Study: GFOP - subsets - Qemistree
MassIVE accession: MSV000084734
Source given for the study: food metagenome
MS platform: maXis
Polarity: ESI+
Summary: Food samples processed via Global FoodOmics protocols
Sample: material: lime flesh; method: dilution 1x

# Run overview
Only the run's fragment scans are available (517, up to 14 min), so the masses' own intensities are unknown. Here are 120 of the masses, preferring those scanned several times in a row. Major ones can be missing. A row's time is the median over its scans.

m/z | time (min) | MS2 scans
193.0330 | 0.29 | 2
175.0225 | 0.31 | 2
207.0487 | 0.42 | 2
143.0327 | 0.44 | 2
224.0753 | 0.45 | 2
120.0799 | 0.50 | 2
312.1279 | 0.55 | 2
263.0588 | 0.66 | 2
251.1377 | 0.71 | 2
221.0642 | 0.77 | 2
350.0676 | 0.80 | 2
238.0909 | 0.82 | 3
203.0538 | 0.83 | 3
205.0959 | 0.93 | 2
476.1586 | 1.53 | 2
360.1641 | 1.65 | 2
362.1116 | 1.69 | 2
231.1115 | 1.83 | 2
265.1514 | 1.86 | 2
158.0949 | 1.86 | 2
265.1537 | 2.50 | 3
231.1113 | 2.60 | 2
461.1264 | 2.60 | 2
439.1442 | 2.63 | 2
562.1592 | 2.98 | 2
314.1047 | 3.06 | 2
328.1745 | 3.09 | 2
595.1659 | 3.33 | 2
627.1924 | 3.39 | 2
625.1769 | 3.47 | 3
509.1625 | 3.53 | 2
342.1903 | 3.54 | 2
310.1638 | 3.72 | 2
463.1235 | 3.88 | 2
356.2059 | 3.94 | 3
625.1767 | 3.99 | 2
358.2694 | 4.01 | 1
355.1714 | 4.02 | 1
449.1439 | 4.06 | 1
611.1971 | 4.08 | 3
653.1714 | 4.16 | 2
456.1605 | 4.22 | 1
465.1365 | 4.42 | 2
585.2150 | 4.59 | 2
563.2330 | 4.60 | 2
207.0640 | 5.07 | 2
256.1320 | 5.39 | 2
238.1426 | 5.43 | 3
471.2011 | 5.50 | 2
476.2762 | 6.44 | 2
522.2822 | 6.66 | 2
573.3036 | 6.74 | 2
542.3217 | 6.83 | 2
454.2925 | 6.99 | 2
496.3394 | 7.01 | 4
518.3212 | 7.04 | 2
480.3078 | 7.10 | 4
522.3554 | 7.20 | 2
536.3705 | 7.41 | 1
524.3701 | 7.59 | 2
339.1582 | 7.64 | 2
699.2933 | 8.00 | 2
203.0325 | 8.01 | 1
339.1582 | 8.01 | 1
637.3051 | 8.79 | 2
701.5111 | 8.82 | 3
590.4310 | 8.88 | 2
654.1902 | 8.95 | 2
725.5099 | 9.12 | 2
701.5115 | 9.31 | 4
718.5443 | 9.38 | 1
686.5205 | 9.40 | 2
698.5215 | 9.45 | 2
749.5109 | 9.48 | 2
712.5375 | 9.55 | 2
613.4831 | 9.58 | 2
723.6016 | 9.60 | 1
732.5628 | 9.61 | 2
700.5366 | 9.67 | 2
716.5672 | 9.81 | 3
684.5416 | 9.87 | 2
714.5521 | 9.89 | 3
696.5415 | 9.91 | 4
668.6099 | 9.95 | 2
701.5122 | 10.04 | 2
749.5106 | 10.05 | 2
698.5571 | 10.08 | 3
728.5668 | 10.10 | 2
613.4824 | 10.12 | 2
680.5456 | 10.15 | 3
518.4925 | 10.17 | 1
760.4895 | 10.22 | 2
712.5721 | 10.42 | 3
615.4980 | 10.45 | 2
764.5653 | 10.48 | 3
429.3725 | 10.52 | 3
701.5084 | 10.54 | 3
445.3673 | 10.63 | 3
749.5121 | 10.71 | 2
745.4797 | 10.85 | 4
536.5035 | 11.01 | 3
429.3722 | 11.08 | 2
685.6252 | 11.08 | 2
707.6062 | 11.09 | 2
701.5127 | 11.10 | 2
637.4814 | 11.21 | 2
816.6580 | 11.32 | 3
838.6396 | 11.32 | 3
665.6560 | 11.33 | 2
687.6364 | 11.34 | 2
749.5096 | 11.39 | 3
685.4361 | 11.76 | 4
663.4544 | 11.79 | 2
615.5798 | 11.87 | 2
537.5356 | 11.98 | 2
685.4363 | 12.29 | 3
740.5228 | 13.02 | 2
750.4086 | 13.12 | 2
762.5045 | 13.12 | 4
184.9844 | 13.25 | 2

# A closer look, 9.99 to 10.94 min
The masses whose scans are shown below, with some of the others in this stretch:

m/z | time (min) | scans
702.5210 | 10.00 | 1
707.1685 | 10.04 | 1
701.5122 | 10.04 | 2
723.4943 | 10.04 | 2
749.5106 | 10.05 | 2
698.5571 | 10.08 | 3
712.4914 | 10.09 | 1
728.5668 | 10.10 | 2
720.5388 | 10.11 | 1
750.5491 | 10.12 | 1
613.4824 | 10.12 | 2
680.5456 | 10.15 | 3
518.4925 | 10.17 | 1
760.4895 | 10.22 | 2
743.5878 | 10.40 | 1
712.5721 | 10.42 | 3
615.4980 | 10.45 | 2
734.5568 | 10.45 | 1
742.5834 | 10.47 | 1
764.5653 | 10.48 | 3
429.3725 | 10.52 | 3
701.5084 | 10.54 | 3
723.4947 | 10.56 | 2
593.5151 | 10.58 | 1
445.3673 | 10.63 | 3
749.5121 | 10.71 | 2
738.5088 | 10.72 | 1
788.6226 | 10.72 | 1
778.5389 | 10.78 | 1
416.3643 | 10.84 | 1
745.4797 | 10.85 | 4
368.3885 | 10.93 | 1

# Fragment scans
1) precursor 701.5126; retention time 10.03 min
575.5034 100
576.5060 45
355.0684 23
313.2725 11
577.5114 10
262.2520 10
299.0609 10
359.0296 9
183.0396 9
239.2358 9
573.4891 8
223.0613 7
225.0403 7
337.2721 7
[M+H]+ of C39H73O8P; a weak lead is 1-palmitoyl-2-linoleoyl-glycero-3-phosphoethanol, CCCCCC=CCC=CCCCCCCCC(=O)OC(COC(=O)CCCCCCCCCCCCCCC)COP(=O)(O)OCC or something close to it.
Peaks:
m/z 183.0396 C5H12O5P+
m/z 239.2358 C16H31O+
m/z 313.2725 C19H37O3+
m/z 337.2721 C21H37O3+
m/z 573.4891 C37H65O4+
m/z 575.5034 C37H67O4+

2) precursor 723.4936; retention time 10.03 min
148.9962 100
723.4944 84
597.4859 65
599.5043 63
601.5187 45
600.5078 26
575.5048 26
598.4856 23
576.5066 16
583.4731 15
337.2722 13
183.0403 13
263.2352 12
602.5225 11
[M+Na]+ of C39H73O8P; a weak lead is CCCCCC=CCC=CCCCCCCCC(=O)OCC(COP(=O)(O)OCC)OC(=O)CCCCCCCCCCCCCCC or something close to it. Likely class: Glycerophospholipids. Another ion of the same compound would help confirm this.
Peaks:
m/z 148.9962 C2H7NaO4P+
m/z 575.5048 C37H67O4+
m/z 583.4731 C38H63O4+
m/z 723.4944 C39H73NaO8P+ precursor

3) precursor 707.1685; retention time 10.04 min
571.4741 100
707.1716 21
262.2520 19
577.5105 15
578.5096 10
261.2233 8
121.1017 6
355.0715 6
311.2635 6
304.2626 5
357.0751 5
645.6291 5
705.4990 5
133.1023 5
Reads as siloxane background ion. A better scan would help confirm this.

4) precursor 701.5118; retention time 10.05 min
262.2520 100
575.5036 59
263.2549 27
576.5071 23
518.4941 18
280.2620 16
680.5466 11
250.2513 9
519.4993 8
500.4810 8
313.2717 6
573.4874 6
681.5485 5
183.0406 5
Tentative composition C39H74O8P+. Some main peaks are unassigned, so the spectrum may be mixed.

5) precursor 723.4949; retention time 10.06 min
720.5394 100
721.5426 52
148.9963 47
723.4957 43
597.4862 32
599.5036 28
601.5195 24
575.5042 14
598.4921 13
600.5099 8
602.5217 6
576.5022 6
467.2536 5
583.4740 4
The ion is C39H73NaO8P+.

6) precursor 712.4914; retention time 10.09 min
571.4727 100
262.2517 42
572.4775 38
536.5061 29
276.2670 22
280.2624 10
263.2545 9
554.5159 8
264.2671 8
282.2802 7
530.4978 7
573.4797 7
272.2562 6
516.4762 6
phosphatidylethanolamine; PE 34:4; C39H70NO8P; [M+H]+.
Peaks:
m/z 262.2517 C18H32N+
m/z 264.2671 C18H34N+
m/z 272.2562 C16H34NO2+
m/z 276.2670 C19H34N+
m/z 280.2624 C18H34NO+
m/z 516.4762 C34H62NO2+
m/z 571.4727 C37H63O4+

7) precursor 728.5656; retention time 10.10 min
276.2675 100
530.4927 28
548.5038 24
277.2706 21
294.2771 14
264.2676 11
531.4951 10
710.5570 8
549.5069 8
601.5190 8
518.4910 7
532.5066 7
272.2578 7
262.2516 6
Lipid HexCer 35:2;O3 (C41H77NO9, [M+H]+); chains and positions are not fixed.
Peaks:
m/z 262.2516 C18H32N+
m/z 264.2676 C18H34N+
m/z 272.2578 C16H34NO2+
m/z 276.2675 C19H34N+
m/z 294.2771 C19H36NO+
m/z 518.4910 C34H64NO2+
m/z 530.4927 C35H64NO2+
m/z 532.5066 C35H66NO2+
m/z 548.5038 C35H66NO3+
m/z 601.5190 C39H69O4+
m/z 710.5570 C41H76NO8+ (H2O lost)

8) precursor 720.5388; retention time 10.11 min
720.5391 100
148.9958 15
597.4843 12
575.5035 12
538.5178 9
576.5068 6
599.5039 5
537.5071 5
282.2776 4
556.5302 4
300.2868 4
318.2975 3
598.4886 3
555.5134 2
Tentative composition C40H75NNaO8+. Another ion of the same compound would help confirm this.
Peaks:
m/z 282.2776 C18H36NO+
m/z 300.2868 C18H38NO2+
m/z 318.2975 C18H40NO3+
m/z 538.5178 C34H68NO3+
m/z 555.5134 C38H67O2+
m/z 556.5302 C34H70NO4+
m/z 575.5035 C37H67O4+
m/z 599.5039 C39H67O4+
m/z 720.5391 C40H75NNaO8+ precursor

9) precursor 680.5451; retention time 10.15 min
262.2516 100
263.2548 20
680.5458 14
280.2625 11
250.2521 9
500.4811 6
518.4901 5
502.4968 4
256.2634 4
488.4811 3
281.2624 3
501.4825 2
Ion C40H74NO7+, likely [M+H-H2O]+ of C40H75NO8; structure open.
Peaks:
m/z 250.2521 C17H32N+
m/z 256.2634 C16H34NO+
m/z 262.2516 C18H32N+
m/z 280.2625 C18H34NO+
m/z 500.4811 C34H62NO+
m/z 502.4968 C34H64NO+
m/z 518.4901 C34H64NO2+
m/z 680.5458 C40H74NO7+ precursor

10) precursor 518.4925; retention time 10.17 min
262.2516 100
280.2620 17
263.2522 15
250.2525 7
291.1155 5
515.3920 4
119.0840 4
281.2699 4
Ion C34H64NO2+, likely [M+H-H2O]+ of C34H65NO3; structure open. Likely class: Sphingolipids.
Peaks:
m/z 119.0840 C9H11+
m/z 250.2525 C17H32N+
m/z 262.2516 C18H32N+
m/z 280.2620 C18H34NO+

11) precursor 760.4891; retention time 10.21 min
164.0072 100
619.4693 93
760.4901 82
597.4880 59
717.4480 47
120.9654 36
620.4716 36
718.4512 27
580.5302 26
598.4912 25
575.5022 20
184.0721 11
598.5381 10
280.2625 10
The ion is C41H72NNaO8P+. Likely class: Glycerophospholipids.
Peaks:
m/z 164.0072 C2H8NNaO4P+
m/z 280.2625 C18H34NO+
m/z 580.5302 C36H70NO4+
m/z 597.4880 C39H65O4+
m/z 717.4480 C39H67NaO8P+ (C2H5N lost)
m/z 760.4901 C41H72NNaO8P+ precursor

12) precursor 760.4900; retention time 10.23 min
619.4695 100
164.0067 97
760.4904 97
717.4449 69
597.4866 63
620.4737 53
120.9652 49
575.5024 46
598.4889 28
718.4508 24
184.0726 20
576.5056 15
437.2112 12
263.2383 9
The ion is C41H72NNaO8P+. Likely class: Glycerophospholipids.
Peaks:
m/z 164.0067 C2H8NNaO4P+
m/z 717.4449 C39H67NaO8P+ (C2H5N lost)
m/z 760.4904 C41H72NNaO8P+ precursor

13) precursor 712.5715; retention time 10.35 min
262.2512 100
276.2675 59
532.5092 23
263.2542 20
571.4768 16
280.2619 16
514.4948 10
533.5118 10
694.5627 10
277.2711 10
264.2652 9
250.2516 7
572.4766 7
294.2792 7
Tentatively the lipid HexCer 35:2;O2 (C41H77NO8, [M+H]+).
Peaks:
m/z 250.2516 C17H32N+
m/z 262.2512 C18H32N+
m/z 264.2652 C18H34N+
m/z 276.2675 C19H34N+
m/z 280.2619 C18H34NO+
m/z 294.2792 C19H36NO+
m/z 514.4948 C35H64NO+
m/z 532.5092 C35H66NO2+
m/z 694.5627 C41H76NO7+ (H2O lost)

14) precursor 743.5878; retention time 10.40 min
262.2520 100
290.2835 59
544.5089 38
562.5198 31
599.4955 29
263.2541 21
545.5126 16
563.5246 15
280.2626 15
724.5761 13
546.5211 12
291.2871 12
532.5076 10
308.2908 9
Tentatively the lipid HexCer 36:2;O3 (C42H79NO9, [M+H]+). What was isolated is the M+1 isotope of that ion.

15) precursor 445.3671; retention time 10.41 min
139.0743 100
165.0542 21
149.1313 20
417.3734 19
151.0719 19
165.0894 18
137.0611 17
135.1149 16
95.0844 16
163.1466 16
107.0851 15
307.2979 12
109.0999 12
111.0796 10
The ion is C29H49O3+.
Candidates for C29H48O3 [M+H]+, with the chance of each:
Cc1c(C)c2c(c(C=O)c1O)CCC(C)(CCCC(C)CCCC(C)CCCC(C)C)O2 (0.08)
CC(=CCC1=C(C)C(=O)C2(C)OC2(C)C1=O)CCCC(C)CCCC(C)CCCC(C)C (0.04)
other (0.88)
Peaks:
m/z 95.0844 C7H11+
m/z 107.0851 C8H11+
m/z 109.0999 C8H13+
m/z 111.0796 C7H11O+
m/z 135.1149 C10H15+
m/z 139.0743 C8H11O2+
m/z 149.1313 C11H17+
m/z 163.1466 C12H19+
m/z 165.0542 C9H9O3+
m/z 165.0894 C10H13O2+
m/z 307.2979 C21H39O+
m/z 417.3734 C28H49O2+ (CO lost)

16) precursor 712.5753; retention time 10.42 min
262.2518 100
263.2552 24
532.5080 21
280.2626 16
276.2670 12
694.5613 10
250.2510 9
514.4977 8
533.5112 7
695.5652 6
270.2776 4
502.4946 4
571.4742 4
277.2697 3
Tentatively the lipid HexCer 35:2;O2 (C41H77NO8, [M+H]+).
Peaks:
m/z 250.2510 C17H32N+
m/z 262.2518 C18H32N+
m/z 270.2776 C17H36NO+
m/z 276.2670 C19H34N+
m/z 280.2626 C18H34NO+
m/z 514.4977 C35H64NO+
m/z 532.5080 C35H66NO2+
m/z 694.5613 C41H76NO7+ (H2O lost)

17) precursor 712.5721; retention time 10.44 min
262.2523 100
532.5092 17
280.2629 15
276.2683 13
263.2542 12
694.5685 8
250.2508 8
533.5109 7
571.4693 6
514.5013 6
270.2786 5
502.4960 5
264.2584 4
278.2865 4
Tentatively the lipid HexCer 35:2;O2 (C41H77NO8, [M+H]+).
Peaks:
m/z 250.2508 C17H32N+
m/z 262.2523 C18H32N+
m/z 270.2786 C17H36NO+
m/z 276.2683 C19H34N+
m/z 280.2629 C18H34NO+
m/z 502.4960 C34H64NO+
m/z 532.5092 C35H66NO2+

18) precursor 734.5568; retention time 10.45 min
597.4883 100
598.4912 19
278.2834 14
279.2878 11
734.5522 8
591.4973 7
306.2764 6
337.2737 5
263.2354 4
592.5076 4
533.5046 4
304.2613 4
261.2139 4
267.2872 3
Comes out with scan 13, and together they fit one molecule, C41H77NO8, as [M+H]+ there and [M+Na]+ here. Probably HexCer 35:2;O2, C41H77NO8, as [M+Na]+. Another ion of the same compound would help confirm this.
Peaks:
m/z 263.2354 C18H31O+
m/z 278.2834 C19H36N+
m/z 597.4883 C39H65O4+
m/z 734.5522 C41H77NNaO8+ precursor

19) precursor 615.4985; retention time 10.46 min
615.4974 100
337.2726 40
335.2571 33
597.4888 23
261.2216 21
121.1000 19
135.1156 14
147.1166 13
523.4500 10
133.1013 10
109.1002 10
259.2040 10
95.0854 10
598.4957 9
Tentative composition C39H67O5+.
Peaks:
m/z 95.0854 C7H11+
m/z 109.1002 C8H13+
m/z 121.1000 C9H13+
m/z 133.1013 C10H13+
m/z 135.1156 C10H15+
m/z 147.1166 C11H15+
m/z 259.2040 C18H27O+
m/z 261.2216 C18H29O+
m/z 335.2571 C21H35O3+
m/z 337.2726 C21H37O3+
m/z 523.4500 C36H59O2+ (C3H8O3 lost)
m/z 597.4888 C39H65O4+ (H2O lost)
m/z 615.4974 C39H67O5+ precursor

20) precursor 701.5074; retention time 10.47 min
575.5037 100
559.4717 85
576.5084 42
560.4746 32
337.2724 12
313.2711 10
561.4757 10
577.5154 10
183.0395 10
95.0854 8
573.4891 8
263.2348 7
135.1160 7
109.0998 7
[M+H]+ of C39H73O8P; a weak lead is CCCCCC=CCC=CCCCCCCCC(=O)OCC(COP(=O)(O)OCC)OC(=O)CCCCCCCCCCCCCCC or something close to it. Likely class: Glycerophospholipids. A better scan would help confirm this.
Peaks:
m/z 95.0854 C7H11+
m/z 109.0998 C8H13+
m/z 135.1160 C10H15+
m/z 183.0395 C5H12O5P+
m/z 263.2348 C18H31O+
m/z 313.2711 C19H37O3+
m/z 337.2724 C21H37O3+
m/z 559.4717 C36H63O4+
m/z 573.4891 C37H65O4+
m/z 575.5037 C37H67O4+
m/z 577.5154 C37H69O4+

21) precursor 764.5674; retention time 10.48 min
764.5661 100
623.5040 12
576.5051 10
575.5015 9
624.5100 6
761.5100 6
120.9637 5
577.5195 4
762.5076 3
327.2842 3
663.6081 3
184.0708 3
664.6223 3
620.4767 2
Lipid HexCer 36:2;O3 (C42H79NO9, [M+Na]+); chains and positions are not fixed. Another ion of the same compound would help confirm this.
Peaks:
m/z 327.2842 C20H39O3+
m/z 577.5195 C37H69O4+
m/z 620.4767 C35H67NNaO6+
m/z 764.5661 C42H79NNaO9+ precursor

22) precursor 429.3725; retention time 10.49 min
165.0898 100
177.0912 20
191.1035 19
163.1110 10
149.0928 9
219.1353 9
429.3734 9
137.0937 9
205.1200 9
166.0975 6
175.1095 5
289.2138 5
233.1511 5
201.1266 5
The ion is C29H49O2+. Likely class: Prenol lipids.
Candidates for C29H48O2 [M+H]+, with the chance of each:
Cc1c(C)c2c(c(C)c1O)CCC(C)(C=CCC(C)CCCC(C)CCCC(C)C)O2 (0.26)
other (0.74)
Peaks:
m/z 137.0937 C9H13O+
m/z 163.1110 C11H15O+
m/z 165.0898 C10H13O2+
m/z 175.1095 C12H15O+
m/z 177.0912 C11H13O2+
m/z 201.1266 C14H17O+
m/z 205.1200 C13H17O2+
m/z 219.1353 C14H19O2+
m/z 233.1511 C15H21O2+
m/z 289.2138 C19H29O2+
m/z 429.3734 C29H49O2+ precursor

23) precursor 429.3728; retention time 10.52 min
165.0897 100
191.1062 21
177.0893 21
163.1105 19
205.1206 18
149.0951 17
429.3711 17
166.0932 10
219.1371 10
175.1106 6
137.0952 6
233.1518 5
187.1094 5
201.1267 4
The ion is C29H49O2+. Likely class: Prenol lipids.
Peaks:
m/z 137.0952 C9H13O+
m/z 149.0951 C10H13O+
m/z 163.1105 C11H15O+
m/z 165.0897 C10H13O2+
m/z 175.1106 C12H15O+
m/z 177.0893 C11H13O2+
m/z 187.1094 C13H15O+
m/z 191.1062 C12H15O2+
m/z 205.1206 C13H17O2+
m/z 219.1371 C14H19O2+
m/z 233.1518 C15H21O2+
m/z 429.3711 C29H49O2+ precursor

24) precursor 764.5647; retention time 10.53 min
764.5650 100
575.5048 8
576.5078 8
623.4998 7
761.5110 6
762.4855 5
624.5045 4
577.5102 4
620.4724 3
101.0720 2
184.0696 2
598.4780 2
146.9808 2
Tentatively the lipid HexCer 36:2;O3 (C42H79NO9, [M+Na]+). Another ion of the same compound would help confirm this.
Peaks:
m/z 575.5048 C37H67O4+
m/z 576.5078 C40H66NO+
m/z 598.4780 C36H65NNaO4+
m/z 620.4724 C33H66NO9+
m/z 764.5650 C42H79NNaO9+ precursor

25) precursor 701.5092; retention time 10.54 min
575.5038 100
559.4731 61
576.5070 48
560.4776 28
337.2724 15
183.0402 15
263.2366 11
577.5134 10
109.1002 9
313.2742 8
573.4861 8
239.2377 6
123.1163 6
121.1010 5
Ion C39H74O8P+, likely [M+H]+ of C39H73O8P; structure open. A better scan would help confirm this.
Candidates for C39H73O8P [M+H]+, with the chance of each:
1-palmitoyl-2-linoleoyl-glycero-3-phosphoethanol, CCCCCC=CCC=CCCCCCCCC(=O)OC(COC(=O)CCCCCCCCCCCCCCC)COP(=O)(O)OCC (0.25)
CCCCCC=CCC=CCCCCCCCC(=O)OCC(COP(=O)(O)OCC)OC(=O)CCCCCCCCCCCCCCC (0.09)
other (0.66)
Peaks:
m/z 109.1002 C8H13+
m/z 121.1010 C9H13+
m/z 123.1163 C9H15+
m/z 183.0402 C5H12O5P+
m/z 263.2366 C18H31O+
m/z 313.2742 C19H37O3+
m/z 337.2724 C21H37O3+
m/z 559.4731 C36H63O4+
m/z 573.4861 C37H65O4+
m/z 575.5038 C37H67O4+

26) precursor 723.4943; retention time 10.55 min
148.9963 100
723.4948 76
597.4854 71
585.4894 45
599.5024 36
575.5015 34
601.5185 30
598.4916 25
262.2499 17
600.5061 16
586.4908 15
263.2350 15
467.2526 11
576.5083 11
[M+Na]+ of C39H73O8P; a weak lead is CCCCCC=CCC=CCCCCCCCC(=O)OCC(COP(=O)(O)OCC)OC(=O)CCCCCCCCCCCCCCC or something close to it. Likely class: Glycerophospholipids.
Peaks:
m/z 148.9963 C2H7NaO4P+
m/z 467.2526 C23H41NaO6P+
m/z 599.5024 C37H68NaO4+
m/z 723.4948 C39H73NaO8P+ precursor

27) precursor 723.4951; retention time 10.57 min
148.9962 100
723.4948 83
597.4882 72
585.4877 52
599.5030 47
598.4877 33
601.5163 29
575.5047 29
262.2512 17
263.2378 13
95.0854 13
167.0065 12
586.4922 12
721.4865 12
Ion C39H73NaO8P+, likely [M+Na]+ of C39H73O8P; structure open.
Candidates for C39H73O8P [M+Na]+, with the chance of each:
1-palmitoyl-2-linoleoyl-glycero-3-phosphoethanol, CCCCCC=CCC=CCCCCCCCC(=O)OC(COC(=O)CCCCCCCCCCCCCCC)COP(=O)(O)OCC (0.23)
CCCCCC=CCC=CCCCCCCCC(=O)OCC(COP(=O)(O)OCC)OC(=O)CCCCCCCCCCCCCCC (0.11)
CCCCCC=CCC=CCCCCCCCC(=O)OC(COC(=O)C(C)CCCCCCCCCCCCC)COP(=O)(O)OCC (0.08)
CCCCC=CCC=CCCCCCCCC(=O)OC(COC(=O)CCCCCCCCCCCCCCCC)COP(=O)(O)OCC (0.04)
CCCCCCC=CCC=CCCCCCCCC(=O)OC(COC(=O)CCCCCCCCCCCCCC)COP(=O)(O)OCC (0.03)
other (0.51)
Peaks:
m/z 95.0854 C7H11+
m/z 148.9962 C2H7NaO4P+
m/z 167.0065 C2H9NaO5P+
m/z 575.5047 C37H67O4+
m/z 585.4877 C38H65O4+
m/z 601.5163 C37H70NaO4+
m/z 723.4948 C39H73NaO8P+ precursor

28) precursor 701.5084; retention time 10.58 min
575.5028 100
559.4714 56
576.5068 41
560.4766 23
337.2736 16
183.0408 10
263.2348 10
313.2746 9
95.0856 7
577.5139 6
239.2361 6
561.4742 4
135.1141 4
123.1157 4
Ion C39H74O8P+, likely [M+H]+ of C39H73O8P; structure open. A better scan would help confirm this.
Candidates for C39H73O8P [M+H]+, with the chance of each:
1-palmitoyl-2-linoleoyl-glycero-3-phosphoethanol, CCCCCC=CCC=CCCCCCCCC(=O)OC(COC(=O)CCCCCCCCCCCCCCC)COP(=O)(O)OCC (0.28)
CCCCCC=CCC=CCCCCCCCC(=O)OCC(COP(=O)(O)OCC)OC(=O)CCCCCCCCCCCCCCC (0.10)
other (0.62)
Peaks:
m/z 95.0856 C7H11+
m/z 183.0408 C5H12O5P+
m/z 239.2361 C16H31O+
m/z 263.2348 C18H31O+
m/z 313.2746 C19H37O3+
m/z 337.2736 C21H37O3+
m/z 559.4714 C36H63O4+
m/z 575.5028 C37H67O4+
m/z 577.5139 C37H69O4+

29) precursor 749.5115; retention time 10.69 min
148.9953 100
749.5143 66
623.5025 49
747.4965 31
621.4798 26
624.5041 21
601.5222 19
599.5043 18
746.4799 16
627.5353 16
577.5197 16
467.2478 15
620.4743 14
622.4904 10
Ion C41H75NaO8P+, likely [M+Na]+ of C41H75O8P; structure open. Likely class: Glycerophospholipids.
Peaks:
m/z 148.9953 C2H7NaO4P+
m/z 467.2478 C23H41NaO6P+
m/z 577.5197 C37H69O4+
m/z 599.5043 C39H67O4+

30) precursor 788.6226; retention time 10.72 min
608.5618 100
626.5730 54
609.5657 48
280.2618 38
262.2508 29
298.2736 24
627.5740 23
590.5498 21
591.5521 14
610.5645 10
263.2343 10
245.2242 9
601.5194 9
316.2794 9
Tentatively the lipid HexCer 38:1;O4 (C44H85NO10, [M+H]+).
Peaks:
m/z 245.2242 C18H29+
m/z 262.2508 C18H32N+
m/z 263.2343 C18H31O+
m/z 280.2618 C18H34NO+
m/z 298.2736 C18H36NO2+
m/z 590.5498 C38H72NO3+
m/z 608.5618 C38H74NO4+
m/z 626.5730 C38H76NO5+

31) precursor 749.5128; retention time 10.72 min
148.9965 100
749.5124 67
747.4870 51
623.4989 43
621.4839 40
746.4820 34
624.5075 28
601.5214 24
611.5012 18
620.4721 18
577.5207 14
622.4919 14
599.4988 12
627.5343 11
Neutral losses: C5H7NO3 to 620.4721.

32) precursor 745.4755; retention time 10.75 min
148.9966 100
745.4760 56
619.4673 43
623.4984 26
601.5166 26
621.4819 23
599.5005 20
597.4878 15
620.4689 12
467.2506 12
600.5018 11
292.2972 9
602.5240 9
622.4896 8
Ion C41H71NaO8P+, likely [M+Na]+ of C41H71O8P; structure open. Likely class: Glycerophospholipids. A better scan would help confirm this.
Peaks:
m/z 148.9966 C2H7NaO4P+
m/z 597.4878 C39H65O4+
m/z 621.4819 C39H66NaO4+
m/z 623.4984 C39H68NaO4+
m/z 745.4760 C41H71NaO8P+ precursor

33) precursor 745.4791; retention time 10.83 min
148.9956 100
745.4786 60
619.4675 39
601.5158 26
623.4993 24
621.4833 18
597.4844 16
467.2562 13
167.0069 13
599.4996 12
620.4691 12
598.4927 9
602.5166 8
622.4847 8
Ion C41H71NaO8P+, likely [M+Na]+ of C41H71O8P; structure open. Likely class: Glycerophospholipids. A better scan would help confirm this.
Peaks:
m/z 148.9956 C2H7NaO4P+
m/z 167.0069 C2H9NaO5P+
m/z 621.4833 C39H66NaO4+
m/z 623.4993 C39H68NaO4+
m/z 745.4786 C41H71NaO8P+ precursor

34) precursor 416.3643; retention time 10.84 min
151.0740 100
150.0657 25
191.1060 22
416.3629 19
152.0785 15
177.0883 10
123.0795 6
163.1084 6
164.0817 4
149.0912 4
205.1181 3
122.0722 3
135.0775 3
Candidate ion formulas, none certain: C24H51NO2P+ 0.09; C26H46N3O+ 0.09.

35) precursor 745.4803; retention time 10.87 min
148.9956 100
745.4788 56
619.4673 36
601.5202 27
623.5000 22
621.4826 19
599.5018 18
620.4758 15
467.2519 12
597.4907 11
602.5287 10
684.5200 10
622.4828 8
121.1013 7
Ion C41H71NaO8P+, likely [M+Na]+ of C41H71O8P; structure open. Likely class: Glycerophospholipids. A better scan would help confirm this.
Peaks:
m/z 121.1013 C9H13+
m/z 148.9956 C2H7NaO4P+
m/z 601.5202 C39H69O4+
m/z 621.4826 C39H66NaO4+
m/z 623.5000 C39H68NaO4+
m/z 745.4788 C41H71NaO8P+ precursor

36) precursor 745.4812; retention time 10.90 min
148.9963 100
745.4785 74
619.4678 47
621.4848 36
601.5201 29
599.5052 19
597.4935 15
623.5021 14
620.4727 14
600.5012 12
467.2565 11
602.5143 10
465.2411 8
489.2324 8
Ion C41H71NaO8P+, likely [M+Na]+ of C41H71O8P; structure open.
Candidates for C41H71O8P [M+Na]+, with the chance of each:
CCC=CCC=CCC=CCCCCCCCC(=O)OC(COC(=O)CCCCCCCC=CCC=CCCCCC)COP(=O)(O)OCC (0.47)
CCC=CCC=CCC=CCCCCCCCCCC(=O)OC(COC(=O)CCCCCCCC=CCC=CCCC)COP(=O)(O)OCC (0.03)
other (0.50)
Peaks:
m/z 148.9963 C2H7NaO4P+
m/z 489.2324 C25H39NaO6P+
m/z 601.5201 C39H69O4+
m/z 621.4848 C39H66NaO4+
m/z 623.5021 C39H68NaO4+
m/z 745.4785 C41H71NaO8P+ precursor

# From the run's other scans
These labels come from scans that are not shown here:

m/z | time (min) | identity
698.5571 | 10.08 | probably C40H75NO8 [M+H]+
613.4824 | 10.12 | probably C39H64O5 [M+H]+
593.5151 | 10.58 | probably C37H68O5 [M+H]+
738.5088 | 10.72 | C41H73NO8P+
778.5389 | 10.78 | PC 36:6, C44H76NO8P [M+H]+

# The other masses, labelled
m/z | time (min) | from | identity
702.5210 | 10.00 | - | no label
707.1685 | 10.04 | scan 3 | probably a siloxane background ion
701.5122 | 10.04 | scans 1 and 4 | tentatively 1-palmitoyl-2-linoleoyl-glycero-3-phosphoethanol or an isomer, C39H73O8P [M+H]+
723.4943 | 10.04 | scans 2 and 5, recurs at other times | tentatively CCCCCC=CCC=CCCCCCCCC(=O)OCC(COP(=O)(O)OCC)OC(=O)CCCCCCCCCCCCCCC or an isomer, C39H73O8P [M+Na]+ (perhaps background, or a peak's tail)
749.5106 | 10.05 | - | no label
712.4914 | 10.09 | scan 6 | PE 34:4, C39H70NO8P [M+H]+
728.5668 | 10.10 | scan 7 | HexCer 35:2;O3, C41H77NO9 [M+H]+
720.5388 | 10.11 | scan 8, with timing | probably [M+Na]+ of the molecule that gives 698.5571 (C40H75NO8)
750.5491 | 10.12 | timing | probably [M+Na]+ of the molecule that gives 728.5668 (HexCer 35:2;O3)
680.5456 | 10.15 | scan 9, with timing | probably [M+H-H2O]+ of the molecule that gives 698.5571 (C40H75NO8)
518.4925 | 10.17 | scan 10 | probably C34H65NO3 [M+H-H2O]+
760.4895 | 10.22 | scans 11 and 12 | C41H72NNaO8P+
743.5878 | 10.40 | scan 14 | perhaps an isotope peak of C42H80NO9+
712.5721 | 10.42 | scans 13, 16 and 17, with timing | probably [M+H]+ of the molecule that gives 734.5568 (likely HexCer 35:2;O2)
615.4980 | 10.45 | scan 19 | tentatively C39H67O5+
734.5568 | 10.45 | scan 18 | likely HexCer 35:2;O2, C41H77NO8 [M+Na]+
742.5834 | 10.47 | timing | probably [M+H]+ of the molecule that gives 764.5653 (likely HexCer 36:2;O3)
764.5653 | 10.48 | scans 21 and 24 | likely HexCer 36:2;O3, C42H79NO9 [M+Na]+
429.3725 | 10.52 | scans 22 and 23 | C29H49O2+
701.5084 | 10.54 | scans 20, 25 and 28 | tentatively CCCCCC=CCC=CCCCCCCCC(=O)OCC(COP(=O)(O)OCC)OC(=O)CCCCCCCCCCCCCCC or an isomer, C39H73O8P [M+H]+
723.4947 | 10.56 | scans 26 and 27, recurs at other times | tentatively CCCCCC=CCC=CCCCCCCCC(=O)OCC(COP(=O)(O)OCC)OC(=O)CCCCCCCCCCCCCCC or an isomer, C39H73O8P [M+Na]+ (perhaps background, or a peak's tail)
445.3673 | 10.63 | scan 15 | C29H49O3+
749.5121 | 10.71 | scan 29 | probably C41H75O8P [M+Na]+
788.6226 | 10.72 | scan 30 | tentatively HexCer 38:1;O4, C44H85NO10 [M+H]+
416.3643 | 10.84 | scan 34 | no label
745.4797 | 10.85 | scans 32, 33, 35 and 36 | probably C41H71O8P [M+Na]+
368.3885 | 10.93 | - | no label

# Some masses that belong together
- At 10.08 min, 3 masses probably come from one molecule, C40H75NO8: 698.5571 [M+H]+, 720.5388 [M+Na]+ and 680.5456 [M+H-H2O]+.
- At 10.10 min, 2 masses probably come from one molecule, HexCer 35:2;O3 (C41H77NO9): 728.5668 [M+H]+ and 750.5491 [M+Na]+.
- At 10.45 min, 2 masses probably come from one molecule, likely HexCer 35:2;O2 (C41H77NO8): 734.5568 [M+Na]+ and 712.5721 [M+H]+.
- At 10.48 min, 2 masses probably come from one molecule, likely HexCer 36:2;O3 (C42H79NO9): 764.5653 [M+Na]+ and 742.5834 [M+H]+.